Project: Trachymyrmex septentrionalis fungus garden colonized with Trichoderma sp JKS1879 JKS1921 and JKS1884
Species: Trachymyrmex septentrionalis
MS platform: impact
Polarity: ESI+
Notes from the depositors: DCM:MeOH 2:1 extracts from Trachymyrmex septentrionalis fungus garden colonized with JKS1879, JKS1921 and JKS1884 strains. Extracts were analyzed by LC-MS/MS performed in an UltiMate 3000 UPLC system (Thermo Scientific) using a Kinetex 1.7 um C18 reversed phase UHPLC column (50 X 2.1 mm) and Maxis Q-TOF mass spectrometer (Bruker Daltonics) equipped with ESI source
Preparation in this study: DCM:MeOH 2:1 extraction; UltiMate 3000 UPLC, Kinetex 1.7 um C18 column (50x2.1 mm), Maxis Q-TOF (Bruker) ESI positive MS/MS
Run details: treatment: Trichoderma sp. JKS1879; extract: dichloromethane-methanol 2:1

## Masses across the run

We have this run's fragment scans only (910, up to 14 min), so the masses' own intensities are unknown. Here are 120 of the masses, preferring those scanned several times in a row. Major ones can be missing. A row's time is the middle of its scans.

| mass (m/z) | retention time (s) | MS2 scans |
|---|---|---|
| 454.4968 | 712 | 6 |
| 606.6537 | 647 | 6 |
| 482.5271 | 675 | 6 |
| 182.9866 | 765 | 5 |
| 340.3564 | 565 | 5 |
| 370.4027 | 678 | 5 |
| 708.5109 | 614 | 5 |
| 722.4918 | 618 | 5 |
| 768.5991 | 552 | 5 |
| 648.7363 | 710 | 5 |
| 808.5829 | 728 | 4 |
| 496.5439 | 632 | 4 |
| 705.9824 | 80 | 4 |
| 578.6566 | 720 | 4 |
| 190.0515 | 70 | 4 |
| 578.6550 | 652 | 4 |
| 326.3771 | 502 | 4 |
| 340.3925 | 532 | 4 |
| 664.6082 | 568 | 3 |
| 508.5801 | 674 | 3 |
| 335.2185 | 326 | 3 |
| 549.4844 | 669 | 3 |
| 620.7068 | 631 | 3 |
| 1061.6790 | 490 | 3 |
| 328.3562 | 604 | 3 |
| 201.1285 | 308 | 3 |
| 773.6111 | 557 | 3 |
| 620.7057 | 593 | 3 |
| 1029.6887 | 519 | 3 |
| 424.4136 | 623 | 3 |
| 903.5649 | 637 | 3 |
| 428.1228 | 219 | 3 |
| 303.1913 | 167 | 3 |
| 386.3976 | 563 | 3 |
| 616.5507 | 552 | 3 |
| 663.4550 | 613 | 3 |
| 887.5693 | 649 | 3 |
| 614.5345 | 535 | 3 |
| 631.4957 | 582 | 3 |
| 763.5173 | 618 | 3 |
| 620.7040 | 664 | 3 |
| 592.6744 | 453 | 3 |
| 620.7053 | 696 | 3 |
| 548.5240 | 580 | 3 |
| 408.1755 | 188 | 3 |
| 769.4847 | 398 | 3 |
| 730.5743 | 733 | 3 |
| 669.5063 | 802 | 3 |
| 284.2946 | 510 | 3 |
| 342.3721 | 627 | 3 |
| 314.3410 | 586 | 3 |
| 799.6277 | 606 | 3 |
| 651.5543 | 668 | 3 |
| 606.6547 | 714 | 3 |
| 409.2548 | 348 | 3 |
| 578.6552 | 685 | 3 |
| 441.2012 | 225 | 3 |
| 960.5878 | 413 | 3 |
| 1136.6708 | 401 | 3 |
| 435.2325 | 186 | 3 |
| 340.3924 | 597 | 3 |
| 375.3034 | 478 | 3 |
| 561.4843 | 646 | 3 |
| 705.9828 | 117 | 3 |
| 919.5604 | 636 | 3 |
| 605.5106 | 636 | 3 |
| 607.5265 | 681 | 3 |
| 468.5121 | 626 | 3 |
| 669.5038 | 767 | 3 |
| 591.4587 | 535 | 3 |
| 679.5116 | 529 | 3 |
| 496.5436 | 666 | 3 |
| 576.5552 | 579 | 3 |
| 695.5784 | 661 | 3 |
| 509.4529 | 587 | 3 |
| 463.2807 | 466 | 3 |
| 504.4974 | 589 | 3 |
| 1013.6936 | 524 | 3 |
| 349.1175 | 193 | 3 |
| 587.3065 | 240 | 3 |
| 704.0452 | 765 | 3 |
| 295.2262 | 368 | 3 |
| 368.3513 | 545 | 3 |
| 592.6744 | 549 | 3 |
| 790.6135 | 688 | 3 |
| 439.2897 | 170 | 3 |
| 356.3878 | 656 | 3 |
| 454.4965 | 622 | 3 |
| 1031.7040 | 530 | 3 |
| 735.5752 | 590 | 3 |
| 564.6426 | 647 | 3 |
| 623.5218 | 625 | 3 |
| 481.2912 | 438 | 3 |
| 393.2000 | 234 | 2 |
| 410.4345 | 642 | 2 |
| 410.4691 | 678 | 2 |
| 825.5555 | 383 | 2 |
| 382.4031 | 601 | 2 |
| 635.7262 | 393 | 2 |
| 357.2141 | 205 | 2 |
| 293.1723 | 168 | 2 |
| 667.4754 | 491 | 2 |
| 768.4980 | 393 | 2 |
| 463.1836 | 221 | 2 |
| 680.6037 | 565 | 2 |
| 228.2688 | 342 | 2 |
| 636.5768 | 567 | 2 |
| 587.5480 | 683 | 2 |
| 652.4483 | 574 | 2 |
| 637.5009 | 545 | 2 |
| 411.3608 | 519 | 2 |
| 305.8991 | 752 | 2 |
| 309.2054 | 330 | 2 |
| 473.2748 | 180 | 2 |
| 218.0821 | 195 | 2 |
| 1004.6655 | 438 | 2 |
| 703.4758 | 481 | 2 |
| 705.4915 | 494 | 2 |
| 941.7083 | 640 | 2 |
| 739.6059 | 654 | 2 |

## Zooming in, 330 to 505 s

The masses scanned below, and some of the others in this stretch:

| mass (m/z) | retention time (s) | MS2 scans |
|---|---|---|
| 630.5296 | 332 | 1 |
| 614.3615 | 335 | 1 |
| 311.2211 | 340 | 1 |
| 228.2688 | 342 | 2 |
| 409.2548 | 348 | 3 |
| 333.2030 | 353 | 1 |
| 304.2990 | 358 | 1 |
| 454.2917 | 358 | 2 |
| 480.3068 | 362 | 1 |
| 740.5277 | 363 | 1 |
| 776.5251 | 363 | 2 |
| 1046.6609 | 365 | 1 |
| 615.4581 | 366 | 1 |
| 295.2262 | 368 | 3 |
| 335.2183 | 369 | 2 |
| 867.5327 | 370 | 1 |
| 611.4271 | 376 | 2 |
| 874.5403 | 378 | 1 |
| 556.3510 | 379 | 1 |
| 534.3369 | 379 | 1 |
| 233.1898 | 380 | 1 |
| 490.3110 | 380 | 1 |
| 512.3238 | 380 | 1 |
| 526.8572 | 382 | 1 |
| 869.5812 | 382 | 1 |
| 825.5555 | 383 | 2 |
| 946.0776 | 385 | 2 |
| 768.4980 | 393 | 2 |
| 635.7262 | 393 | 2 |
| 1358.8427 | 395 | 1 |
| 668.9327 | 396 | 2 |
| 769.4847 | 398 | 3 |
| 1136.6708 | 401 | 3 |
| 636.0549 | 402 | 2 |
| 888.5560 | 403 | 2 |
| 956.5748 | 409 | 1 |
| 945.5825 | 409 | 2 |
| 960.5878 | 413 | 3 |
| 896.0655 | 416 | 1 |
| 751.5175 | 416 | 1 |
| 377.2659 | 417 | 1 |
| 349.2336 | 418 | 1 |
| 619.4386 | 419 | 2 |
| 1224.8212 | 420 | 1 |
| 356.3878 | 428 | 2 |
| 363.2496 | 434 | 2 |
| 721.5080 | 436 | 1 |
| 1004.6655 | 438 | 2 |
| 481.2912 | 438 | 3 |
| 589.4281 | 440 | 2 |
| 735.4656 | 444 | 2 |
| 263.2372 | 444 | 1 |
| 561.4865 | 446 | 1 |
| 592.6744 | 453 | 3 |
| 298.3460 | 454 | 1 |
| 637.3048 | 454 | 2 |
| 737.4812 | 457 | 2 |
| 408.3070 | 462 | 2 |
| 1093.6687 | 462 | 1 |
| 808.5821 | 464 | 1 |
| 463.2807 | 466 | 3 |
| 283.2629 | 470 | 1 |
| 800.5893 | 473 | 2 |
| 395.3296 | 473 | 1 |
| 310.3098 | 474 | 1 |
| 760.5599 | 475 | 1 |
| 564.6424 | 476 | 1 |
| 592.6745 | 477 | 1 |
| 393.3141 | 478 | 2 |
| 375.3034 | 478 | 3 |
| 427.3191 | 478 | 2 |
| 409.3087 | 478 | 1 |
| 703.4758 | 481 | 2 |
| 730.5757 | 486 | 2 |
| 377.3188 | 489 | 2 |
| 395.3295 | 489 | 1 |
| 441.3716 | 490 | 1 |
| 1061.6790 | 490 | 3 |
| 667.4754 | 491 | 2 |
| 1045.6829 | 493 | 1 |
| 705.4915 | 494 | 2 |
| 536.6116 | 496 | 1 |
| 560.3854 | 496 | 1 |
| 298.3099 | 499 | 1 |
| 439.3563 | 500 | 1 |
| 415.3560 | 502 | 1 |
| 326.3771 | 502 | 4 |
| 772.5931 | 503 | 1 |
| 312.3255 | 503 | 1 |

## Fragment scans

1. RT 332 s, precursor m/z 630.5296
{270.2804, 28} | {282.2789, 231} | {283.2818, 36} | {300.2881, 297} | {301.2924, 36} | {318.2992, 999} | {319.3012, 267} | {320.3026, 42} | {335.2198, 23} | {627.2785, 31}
Best ion formula, uncertain: C36H72NO7+.

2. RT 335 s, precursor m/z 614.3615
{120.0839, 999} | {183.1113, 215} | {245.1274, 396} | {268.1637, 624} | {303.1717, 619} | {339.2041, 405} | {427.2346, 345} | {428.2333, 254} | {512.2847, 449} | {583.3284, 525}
No confident match or formula.

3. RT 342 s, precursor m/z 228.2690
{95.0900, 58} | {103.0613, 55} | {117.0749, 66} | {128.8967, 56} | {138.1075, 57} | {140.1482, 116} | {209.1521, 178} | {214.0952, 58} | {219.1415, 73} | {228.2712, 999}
Best ion formula, uncertain: C15H34N+. This scan alone may not settle the call.

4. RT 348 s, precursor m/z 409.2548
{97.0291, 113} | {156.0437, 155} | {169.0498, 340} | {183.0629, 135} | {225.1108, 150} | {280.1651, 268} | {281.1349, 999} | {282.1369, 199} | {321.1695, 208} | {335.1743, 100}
Best ion formula, uncertain: C21H38NaO6+. The call may need more than this one scan. Confidence 0.50.
Chance of each structure for C21H38O6 [M+Na]+:
- Tricaproin (C6:0), CCCCCC(=O)OCC(COC(=O)CCCCC)OC(=O)CCCCC 0.22
- other 0.78
Peaks:
- m/z 321.1695 C16H26NaO5+ (C5H12O lost)
- m/z 225.1108 C10H18NaO4+ (C11H20O2 lost)
- m/z 183.0629 C7H12NaO4+
- m/z 169.0498 C8H9O4+
- m/z 156.0437 C7H8O4+•
- m/z 97.0291 C5H5O2+

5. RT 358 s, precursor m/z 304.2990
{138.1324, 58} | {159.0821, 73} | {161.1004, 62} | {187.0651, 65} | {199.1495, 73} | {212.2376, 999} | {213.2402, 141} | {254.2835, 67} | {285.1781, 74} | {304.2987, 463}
Composition C21H38N+; not identified further. Confidence 0.94. Likely class: Benzene and substituted derivatives.
Peaks:
- m/z 304.2987 C21H38N+ precursor
- m/z 212.2376 C14H30N+ (C7H8 lost)

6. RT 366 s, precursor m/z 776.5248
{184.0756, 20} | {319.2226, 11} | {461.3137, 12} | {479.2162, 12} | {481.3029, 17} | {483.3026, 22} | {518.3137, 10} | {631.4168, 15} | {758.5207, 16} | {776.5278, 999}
Fragments are those of a phosphatidylcholine. Mass fits PC 36:7, C44H74NO8P, as [M+H]+. Sum composition; the individual chains are not resolved.
Peaks:
- m/z 758.5207 C44H73NO7P+ (H2O lost)
- m/z 631.4168 C37H60O6P+ (C7H15NO2 lost)
- m/z 483.3026 C30H44O3P+

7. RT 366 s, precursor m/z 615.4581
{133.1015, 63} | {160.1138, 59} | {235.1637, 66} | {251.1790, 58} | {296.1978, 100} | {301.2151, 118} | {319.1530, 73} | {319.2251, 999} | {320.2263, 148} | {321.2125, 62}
Composition C36H64NaO6+; not identified further. This scan alone may not settle the call. Confidence 0.94.
Peaks:
- m/z 319.2251 C18H32NaO3+
- m/z 319.1530 C16H24NaO5+
- m/z 301.2151 C18H30NaO2+
- m/z 133.1015 C10H13+

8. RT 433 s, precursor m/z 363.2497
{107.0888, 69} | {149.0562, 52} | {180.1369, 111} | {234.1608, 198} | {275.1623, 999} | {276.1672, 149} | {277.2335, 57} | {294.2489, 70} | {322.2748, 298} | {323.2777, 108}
Best ion formula, uncertain: C20H36NaO4+. Confidence 0.57.
Peaks:
- m/z 275.1623 C15H24NaO3+ (C5H12O lost)

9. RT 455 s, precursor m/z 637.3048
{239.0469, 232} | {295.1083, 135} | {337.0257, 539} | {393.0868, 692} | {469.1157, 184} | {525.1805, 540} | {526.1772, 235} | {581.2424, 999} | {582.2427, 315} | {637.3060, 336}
Best ion formula, uncertain: C33H51O8P2+. Confidence 0.58.
Chance of each structure for C33H50O8P2 [M+H]+:
- CC(C)(C)c1ccc(OP2(=O)OCC3(CO2)COP(=O)(Oc2ccc(C(C)(C)C)cc2C(C)(C)C)OC3)c(C(C)(C)C)c1 0.47
- other 0.53
Peaks:
- m/z 637.3060 C33H51O8P2+ precursor
- m/z 581.2424 C29H43O8P2+ (C4H8 lost)
- m/z 525.1805 C25H35O8P2+ (C8H16 lost)
- m/z 393.0868 C15H23O8P2+
- m/z 295.1083 C8H25O7P2+

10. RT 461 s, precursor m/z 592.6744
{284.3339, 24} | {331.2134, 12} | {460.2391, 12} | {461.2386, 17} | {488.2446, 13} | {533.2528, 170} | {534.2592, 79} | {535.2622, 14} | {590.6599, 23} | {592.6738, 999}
Best ion formula, uncertain: C41H86N+. This scan alone may not settle the call.

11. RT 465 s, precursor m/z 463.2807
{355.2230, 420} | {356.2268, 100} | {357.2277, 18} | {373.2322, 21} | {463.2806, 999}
Best ion formula, uncertain: C28H40NaO4+. This scan alone may not settle the call.

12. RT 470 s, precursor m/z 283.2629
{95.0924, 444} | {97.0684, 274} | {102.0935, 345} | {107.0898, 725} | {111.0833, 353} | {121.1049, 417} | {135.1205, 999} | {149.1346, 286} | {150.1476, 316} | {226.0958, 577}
Ion C18H35O2+, likely [M+H]+ of C18H34O2; structure open. Much of the strong signal is not assigned to this ion.

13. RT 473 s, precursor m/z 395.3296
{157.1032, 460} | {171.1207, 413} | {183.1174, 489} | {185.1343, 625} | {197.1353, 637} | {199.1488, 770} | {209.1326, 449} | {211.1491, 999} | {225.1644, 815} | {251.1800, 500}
Composition C28H43O+; not identified further. Confidence 1.00.
Peaks:
- m/z 251.1800 C19H23+ (C9H20O lost)
- m/z 225.1644 C17H21+ (C11H22O lost)
- m/z 211.1491 C16H19+ (C12H24O lost)
- m/z 209.1326 C16H17+ (C12H26O lost)
- m/z 199.1488 C15H19+ (C13H24O lost)
- m/z 185.1343 C14H17+
- m/z 183.1174 C14H15+
- m/z 157.1032 C12H13+

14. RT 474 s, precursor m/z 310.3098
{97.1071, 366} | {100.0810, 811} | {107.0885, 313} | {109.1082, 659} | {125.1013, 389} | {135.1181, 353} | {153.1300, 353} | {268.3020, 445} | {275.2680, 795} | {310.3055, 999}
Losses from the precursor: C2H2O to 268.3020.

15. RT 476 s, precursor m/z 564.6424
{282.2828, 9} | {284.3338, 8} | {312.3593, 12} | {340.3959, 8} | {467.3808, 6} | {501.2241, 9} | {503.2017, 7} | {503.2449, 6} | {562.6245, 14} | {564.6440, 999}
Best ion formula, uncertain: C39H82N+. This scan alone may not settle the call.

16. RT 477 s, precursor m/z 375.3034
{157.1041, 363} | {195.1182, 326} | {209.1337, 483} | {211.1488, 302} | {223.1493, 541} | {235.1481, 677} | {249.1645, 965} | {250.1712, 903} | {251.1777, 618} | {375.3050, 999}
Best ion formula, uncertain: C28H39+. This ion alone may not settle the call. Confidence 0.83.
Peaks:
- m/z 375.3050 C28H39+ precursor
- m/z 250.1712 C19H22+•
- m/z 249.1645 C19H21+ (C9H18 lost)
- m/z 235.1481 C18H19+ (C10H20 lost)
- m/z 223.1493 C17H19+ (C11H20 lost)
- m/z 211.1488 C16H19+ (C12H20 lost)
- m/z 209.1337 C16H17+ (C12H22 lost)
- m/z 195.1182 C15H15+ (C13H24 lost)

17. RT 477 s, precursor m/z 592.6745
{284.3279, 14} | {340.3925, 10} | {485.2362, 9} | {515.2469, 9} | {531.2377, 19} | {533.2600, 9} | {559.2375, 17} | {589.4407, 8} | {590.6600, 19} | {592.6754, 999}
Best ion formula, uncertain: C41H86N+.

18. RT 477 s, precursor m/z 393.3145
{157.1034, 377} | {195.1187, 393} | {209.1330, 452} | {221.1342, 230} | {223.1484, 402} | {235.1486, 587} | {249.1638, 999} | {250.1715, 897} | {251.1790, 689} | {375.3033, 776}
Best ion formula, uncertain: C28H41O+. Confidence 0.86.
Peaks:
- m/z 251.1790 C19H23+ (C9H18O lost)
- m/z 250.1715 C19H22+•
- m/z 249.1638 C19H21+ (C9H20O lost)
- m/z 235.1486 C18H19+ (C10H22O lost)
- m/z 223.1484 C17H19+ (C11H22O lost)
- m/z 221.1342 C17H17+ (C11H24O lost)
- m/z 209.1330 C16H17+ (C12H24O lost)
- m/z 195.1187 C15H15+ (C13H26O lost)

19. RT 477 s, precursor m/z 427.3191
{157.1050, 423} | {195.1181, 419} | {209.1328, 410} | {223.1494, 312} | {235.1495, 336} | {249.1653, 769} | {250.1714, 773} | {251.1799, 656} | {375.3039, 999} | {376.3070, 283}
Best ion formula, uncertain: C28H43O3+. Confidence 0.80.
Peaks:
- m/z 251.1799 C19H23+ (C9H20O3 lost)
- m/z 250.1714 C19H22+•
- m/z 223.1494 C17H19+
- m/z 209.1328 C16H17+
- m/z 195.1181 C15H15+

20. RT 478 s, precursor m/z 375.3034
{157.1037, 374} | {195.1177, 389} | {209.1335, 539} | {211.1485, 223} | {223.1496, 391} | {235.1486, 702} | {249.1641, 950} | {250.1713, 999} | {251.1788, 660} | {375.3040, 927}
Best ion formula, uncertain: C28H39+. This ion alone may not settle the call. Confidence 0.83.
Peaks:
- m/z 375.3040 C28H39+ precursor
- m/z 250.1713 C19H22+•
- m/z 249.1641 C19H21+ (C9H18 lost)
- m/z 235.1486 C18H19+ (C10H20 lost)
- m/z 223.1496 C17H19+ (C11H20 lost)
- m/z 211.1485 C16H19+ (C12H20 lost)
- m/z 209.1335 C16H17+ (C12H22 lost)
- m/z 195.1177 C15H15+ (C13H24 lost)

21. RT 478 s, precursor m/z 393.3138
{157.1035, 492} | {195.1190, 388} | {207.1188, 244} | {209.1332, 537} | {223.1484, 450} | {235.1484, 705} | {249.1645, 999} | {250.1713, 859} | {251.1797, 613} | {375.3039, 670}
Best ion formula, uncertain: C28H41O+. Confidence 0.86.
Peaks:
- m/z 375.3039 C28H39+ (H2O lost)
- m/z 251.1797 C19H23+ (C9H18O lost)
- m/z 250.1713 C19H22+•
- m/z 249.1645 C19H21+ (C9H20O lost)
- m/z 235.1484 C18H19+ (C10H22O lost)
- m/z 223.1484 C17H19+ (C11H22O lost)
- m/z 209.1332 C16H17+ (C12H24O lost)
- m/z 207.1188 C16H15+ (C12H26O lost)
- m/z 195.1190 C15H15+ (C13H26O lost)

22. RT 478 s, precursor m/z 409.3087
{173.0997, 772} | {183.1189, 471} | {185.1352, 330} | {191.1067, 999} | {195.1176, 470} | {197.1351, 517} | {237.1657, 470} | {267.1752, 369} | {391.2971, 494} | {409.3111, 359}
Best ion formula, uncertain: C28H41O2+. This scan alone may not settle the call.

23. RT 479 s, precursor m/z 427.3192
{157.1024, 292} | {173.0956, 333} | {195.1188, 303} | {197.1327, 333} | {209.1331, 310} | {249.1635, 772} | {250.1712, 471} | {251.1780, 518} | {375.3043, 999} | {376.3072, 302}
Best ion formula, uncertain: C28H43O3+.

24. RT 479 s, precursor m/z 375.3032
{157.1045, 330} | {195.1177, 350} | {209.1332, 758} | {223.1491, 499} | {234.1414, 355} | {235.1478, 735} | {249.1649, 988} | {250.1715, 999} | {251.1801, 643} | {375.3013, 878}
Candidate ion formulas, none certain: C28H39+ 0.76. Assuming C28H39+: assigned ions: 251.1801 C19H23+, 249.1649 C19H21+, 235.1478 C18H19+, 223.1491 C17H19+, 209.1332 C16H17+, 195.1177 C15H15+.

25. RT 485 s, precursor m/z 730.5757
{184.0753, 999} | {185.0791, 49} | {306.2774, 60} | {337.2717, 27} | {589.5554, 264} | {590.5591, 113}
Composition C41H81NO7P+; not identified further. Confidence 0.99. Likely class: Glycerophospholipids.
Peaks:
- m/z 589.5554 C39H73O3+ (C2H8NO4P lost)

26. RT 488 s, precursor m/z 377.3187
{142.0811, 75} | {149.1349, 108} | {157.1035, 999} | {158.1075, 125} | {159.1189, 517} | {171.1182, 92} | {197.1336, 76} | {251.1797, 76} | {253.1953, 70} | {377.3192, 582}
Best ion formula, uncertain: C28H41+. This ion alone may not settle the call.

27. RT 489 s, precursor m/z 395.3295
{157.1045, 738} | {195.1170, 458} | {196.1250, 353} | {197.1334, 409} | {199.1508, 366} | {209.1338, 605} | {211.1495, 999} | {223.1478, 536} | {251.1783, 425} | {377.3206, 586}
Composition C28H43O+; not identified further. This scan alone may not settle the call. Confidence 0.91.
Chance of each structure for C28H42O [M+H]+:
- dehydroergosterol, CC(C)C(C)C=CC(C)C1CCC2C3=CC=C4CC(O)CCC4(C)C3=CCC21C 0.17
- 24-methylcholesta-5,7,14,22-tetraen-3beta-ol, CC(C)C(C)C=CC(C)C1CC=C2C3=CC=C4CC(O)CCC4(C)C3CCC21C 0.06
- CC(C)C(C)C=CC(C)C1CCC2C3=CC(O)C45CC4CCC5(C)C3=CCC21C 0.04
- Ergosta-4,6,8,22E-tetraen-11beta-OL, CC(C)C(C)C=CC(C)C1CCC2C3=C(C(O)CC21C)C1(C)CCCC=C1C=C3 0.04
- other 0.69
Peaks:
- m/z 377.3206 C28H41+ (H2O lost)
- m/z 223.1478 C17H19+ (C11H24O lost)
- m/z 211.1495 C16H19+ (C12H24O lost)
- m/z 209.1338 C16H17+ (C12H26O lost)
- m/z 199.1508 C15H19+ (C13H24O lost)
- m/z 197.1334 C15H17+ (C13H26O lost)
- m/z 196.1250 C15H16+•
- m/z 195.1170 C15H15+

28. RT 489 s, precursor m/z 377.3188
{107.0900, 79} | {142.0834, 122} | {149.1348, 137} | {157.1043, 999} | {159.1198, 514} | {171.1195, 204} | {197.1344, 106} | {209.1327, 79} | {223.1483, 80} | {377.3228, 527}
Best ion formula, uncertain: C28H41+. This ion alone may not settle the call. Much of the strong signal is not assigned to this ion.

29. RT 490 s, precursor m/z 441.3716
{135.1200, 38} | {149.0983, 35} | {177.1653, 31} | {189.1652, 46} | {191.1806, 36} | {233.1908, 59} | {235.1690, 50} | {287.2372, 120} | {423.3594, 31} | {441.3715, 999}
Ion C30H49O2+, likely [M+H]+ of C30H48O2; structure open. This scan alone may not settle the call. Confidence 0.75.
Peaks:
- m/z 441.3715 C30H49O2+ precursor
- m/z 287.2372 C20H31O+ (C10H18O lost)
- m/z 235.1690 C15H23O2+
- m/z 233.1908 C16H25O+
- m/z 191.1806 C14H23+
- m/z 189.1652 C14H21+
- m/z 177.1653 C13H21+

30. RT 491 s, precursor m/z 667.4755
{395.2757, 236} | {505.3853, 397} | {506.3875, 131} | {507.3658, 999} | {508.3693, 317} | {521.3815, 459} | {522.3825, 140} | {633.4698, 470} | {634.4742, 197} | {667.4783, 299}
Ion C36H68NaO9+, likely [M+Na]+ of C36H68O9; structure open. Confidence 0.75.
Peaks:
- m/z 667.4783 C36H68NaO9+ precursor
- m/z 521.3815 C29H54NaO6+ (C7H14O3 lost)
- m/z 507.3658 C28H52NaO6+ (C8H16O3 lost)
- m/z 505.3853 C29H54NaO5+ (C7H14O4 lost)

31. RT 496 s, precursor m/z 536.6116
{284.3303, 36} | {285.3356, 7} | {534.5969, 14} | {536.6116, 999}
Composition C37H78N+; not identified further. This scan alone may not settle the call.

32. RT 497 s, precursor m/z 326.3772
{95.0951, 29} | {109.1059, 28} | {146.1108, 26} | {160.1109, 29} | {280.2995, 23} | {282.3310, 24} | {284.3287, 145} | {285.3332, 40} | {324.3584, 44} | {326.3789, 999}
Best ion formula, uncertain: C22H48N+. This scan alone may not settle the call.

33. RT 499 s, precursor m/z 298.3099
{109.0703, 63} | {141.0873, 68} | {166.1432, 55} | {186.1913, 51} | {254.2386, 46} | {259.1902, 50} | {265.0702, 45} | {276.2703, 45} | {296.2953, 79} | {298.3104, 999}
Best ion formula, uncertain: C19H40NO+.

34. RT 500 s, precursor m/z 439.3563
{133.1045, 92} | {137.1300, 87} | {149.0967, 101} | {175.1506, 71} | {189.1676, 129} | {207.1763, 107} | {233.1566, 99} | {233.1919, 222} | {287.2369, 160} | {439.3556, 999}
Best ion formula, uncertain: C30H47O2+. This scan alone may not settle the call.

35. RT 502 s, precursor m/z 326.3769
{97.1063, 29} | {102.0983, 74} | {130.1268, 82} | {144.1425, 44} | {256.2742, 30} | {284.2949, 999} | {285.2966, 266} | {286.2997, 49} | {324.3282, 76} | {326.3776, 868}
Best ion formula, uncertain: C22H48N+. This scan alone may not settle the call.

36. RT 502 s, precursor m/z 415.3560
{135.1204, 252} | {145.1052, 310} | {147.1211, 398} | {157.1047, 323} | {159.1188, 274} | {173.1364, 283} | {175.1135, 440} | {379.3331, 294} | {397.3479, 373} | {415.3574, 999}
Composition C28H47O2+; not identified further. This scan alone may not settle the call. Much of the strong signal is not assigned to this ion.

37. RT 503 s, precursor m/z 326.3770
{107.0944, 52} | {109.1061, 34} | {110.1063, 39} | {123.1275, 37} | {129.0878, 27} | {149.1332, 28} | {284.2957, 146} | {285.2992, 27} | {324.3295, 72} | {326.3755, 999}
Not annotated.

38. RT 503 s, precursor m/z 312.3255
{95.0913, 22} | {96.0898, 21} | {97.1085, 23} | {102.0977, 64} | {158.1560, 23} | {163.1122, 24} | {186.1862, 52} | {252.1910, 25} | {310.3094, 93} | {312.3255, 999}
Best ion formula, uncertain: C20H42NO+.

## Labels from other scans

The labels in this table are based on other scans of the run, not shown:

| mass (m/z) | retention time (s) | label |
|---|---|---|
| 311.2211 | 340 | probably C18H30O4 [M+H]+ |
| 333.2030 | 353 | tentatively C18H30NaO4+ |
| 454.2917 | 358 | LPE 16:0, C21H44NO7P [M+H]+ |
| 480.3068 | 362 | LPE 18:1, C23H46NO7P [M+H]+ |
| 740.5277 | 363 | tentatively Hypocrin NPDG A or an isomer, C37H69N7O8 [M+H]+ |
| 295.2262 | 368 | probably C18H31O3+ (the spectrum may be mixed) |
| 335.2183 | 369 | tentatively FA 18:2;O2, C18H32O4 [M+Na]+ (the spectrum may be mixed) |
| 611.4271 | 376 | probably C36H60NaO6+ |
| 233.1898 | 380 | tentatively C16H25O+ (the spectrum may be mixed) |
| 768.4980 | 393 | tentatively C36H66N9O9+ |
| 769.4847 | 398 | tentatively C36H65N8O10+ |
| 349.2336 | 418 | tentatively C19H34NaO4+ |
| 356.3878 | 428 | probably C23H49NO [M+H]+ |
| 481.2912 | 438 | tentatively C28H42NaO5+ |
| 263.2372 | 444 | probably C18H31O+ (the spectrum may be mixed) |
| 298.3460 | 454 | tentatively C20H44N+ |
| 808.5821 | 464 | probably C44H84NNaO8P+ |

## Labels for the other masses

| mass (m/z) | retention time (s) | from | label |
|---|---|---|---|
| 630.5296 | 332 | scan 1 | tentatively C36H72NO7+ |
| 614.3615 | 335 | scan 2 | no label |
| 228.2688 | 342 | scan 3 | tentatively C15H34N+ |
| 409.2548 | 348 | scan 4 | tentatively C21H38NaO6+ |
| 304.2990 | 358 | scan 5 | C21H38N+ |
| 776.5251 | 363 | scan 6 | PC 36:7, C44H74NO8P [M+H]+ |
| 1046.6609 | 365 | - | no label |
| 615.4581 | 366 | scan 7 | probably C36H64NaO6+ |
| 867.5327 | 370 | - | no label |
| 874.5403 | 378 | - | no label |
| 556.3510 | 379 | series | probably an ethoxylated polymer, one of a series with steps of C2H4O |
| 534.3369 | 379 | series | probably an ethoxylated polymer, one of a series with steps of C2H4O |
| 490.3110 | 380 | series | probably an ethoxylated polymer, one of a series with steps of C2H4O |
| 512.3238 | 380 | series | probably an ethoxylated polymer, one of a series with steps of C2H4O |
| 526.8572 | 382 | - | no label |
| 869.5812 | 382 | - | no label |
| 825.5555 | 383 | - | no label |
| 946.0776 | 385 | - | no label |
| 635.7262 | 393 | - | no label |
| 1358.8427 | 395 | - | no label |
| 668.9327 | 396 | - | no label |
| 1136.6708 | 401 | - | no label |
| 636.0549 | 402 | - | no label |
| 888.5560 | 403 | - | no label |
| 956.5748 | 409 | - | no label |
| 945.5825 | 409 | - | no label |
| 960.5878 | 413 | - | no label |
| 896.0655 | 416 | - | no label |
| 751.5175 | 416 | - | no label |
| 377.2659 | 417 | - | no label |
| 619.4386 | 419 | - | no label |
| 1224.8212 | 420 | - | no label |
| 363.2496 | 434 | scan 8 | tentatively C20H36NaO4+ |
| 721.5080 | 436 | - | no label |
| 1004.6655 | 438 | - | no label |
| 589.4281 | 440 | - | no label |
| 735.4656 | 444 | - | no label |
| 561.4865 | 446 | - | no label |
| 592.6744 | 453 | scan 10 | tentatively C41H86N+ |
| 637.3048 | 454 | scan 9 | tentatively C33H51O8P2+ |
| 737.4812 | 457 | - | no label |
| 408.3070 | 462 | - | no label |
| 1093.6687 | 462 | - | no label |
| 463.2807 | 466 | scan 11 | tentatively C28H40NaO4+ |
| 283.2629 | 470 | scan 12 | probably C18H34O2 [M+H]+ (the spectrum may be mixed) |
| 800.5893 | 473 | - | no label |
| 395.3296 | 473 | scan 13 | C28H43O+ |
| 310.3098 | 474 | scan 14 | no label |
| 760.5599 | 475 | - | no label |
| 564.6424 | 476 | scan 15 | tentatively C39H82N+ |
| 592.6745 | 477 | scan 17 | tentatively C41H86N+ |
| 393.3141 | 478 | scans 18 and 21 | tentatively C28H41O+ |
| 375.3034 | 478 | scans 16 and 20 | tentatively C28H39+ |
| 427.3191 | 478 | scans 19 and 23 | tentatively C28H43O3+ |
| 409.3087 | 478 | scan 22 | tentatively C28H41O2+ |
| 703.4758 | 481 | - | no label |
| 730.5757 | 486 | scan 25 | C41H81NO7P+ |
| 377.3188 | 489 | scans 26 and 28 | tentatively C28H41+ |
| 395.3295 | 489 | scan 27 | probably C28H43O+ |
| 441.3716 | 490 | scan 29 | probably C30H48O2 [M+H]+ |
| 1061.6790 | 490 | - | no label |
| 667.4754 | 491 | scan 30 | probably C36H68O9 [M+Na]+ |
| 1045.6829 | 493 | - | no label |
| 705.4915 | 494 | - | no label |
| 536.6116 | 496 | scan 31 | probably C37H78N+ |
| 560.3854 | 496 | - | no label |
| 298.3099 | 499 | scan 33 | tentatively C19H40NO+ |
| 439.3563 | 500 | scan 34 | tentatively C30H47O2+ |
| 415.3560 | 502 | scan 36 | probably C28H47O2+ (the spectrum may be mixed) |
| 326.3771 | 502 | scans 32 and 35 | tentatively C22H48N+ |
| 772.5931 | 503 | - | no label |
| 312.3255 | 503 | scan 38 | tentatively C20H42NO+ |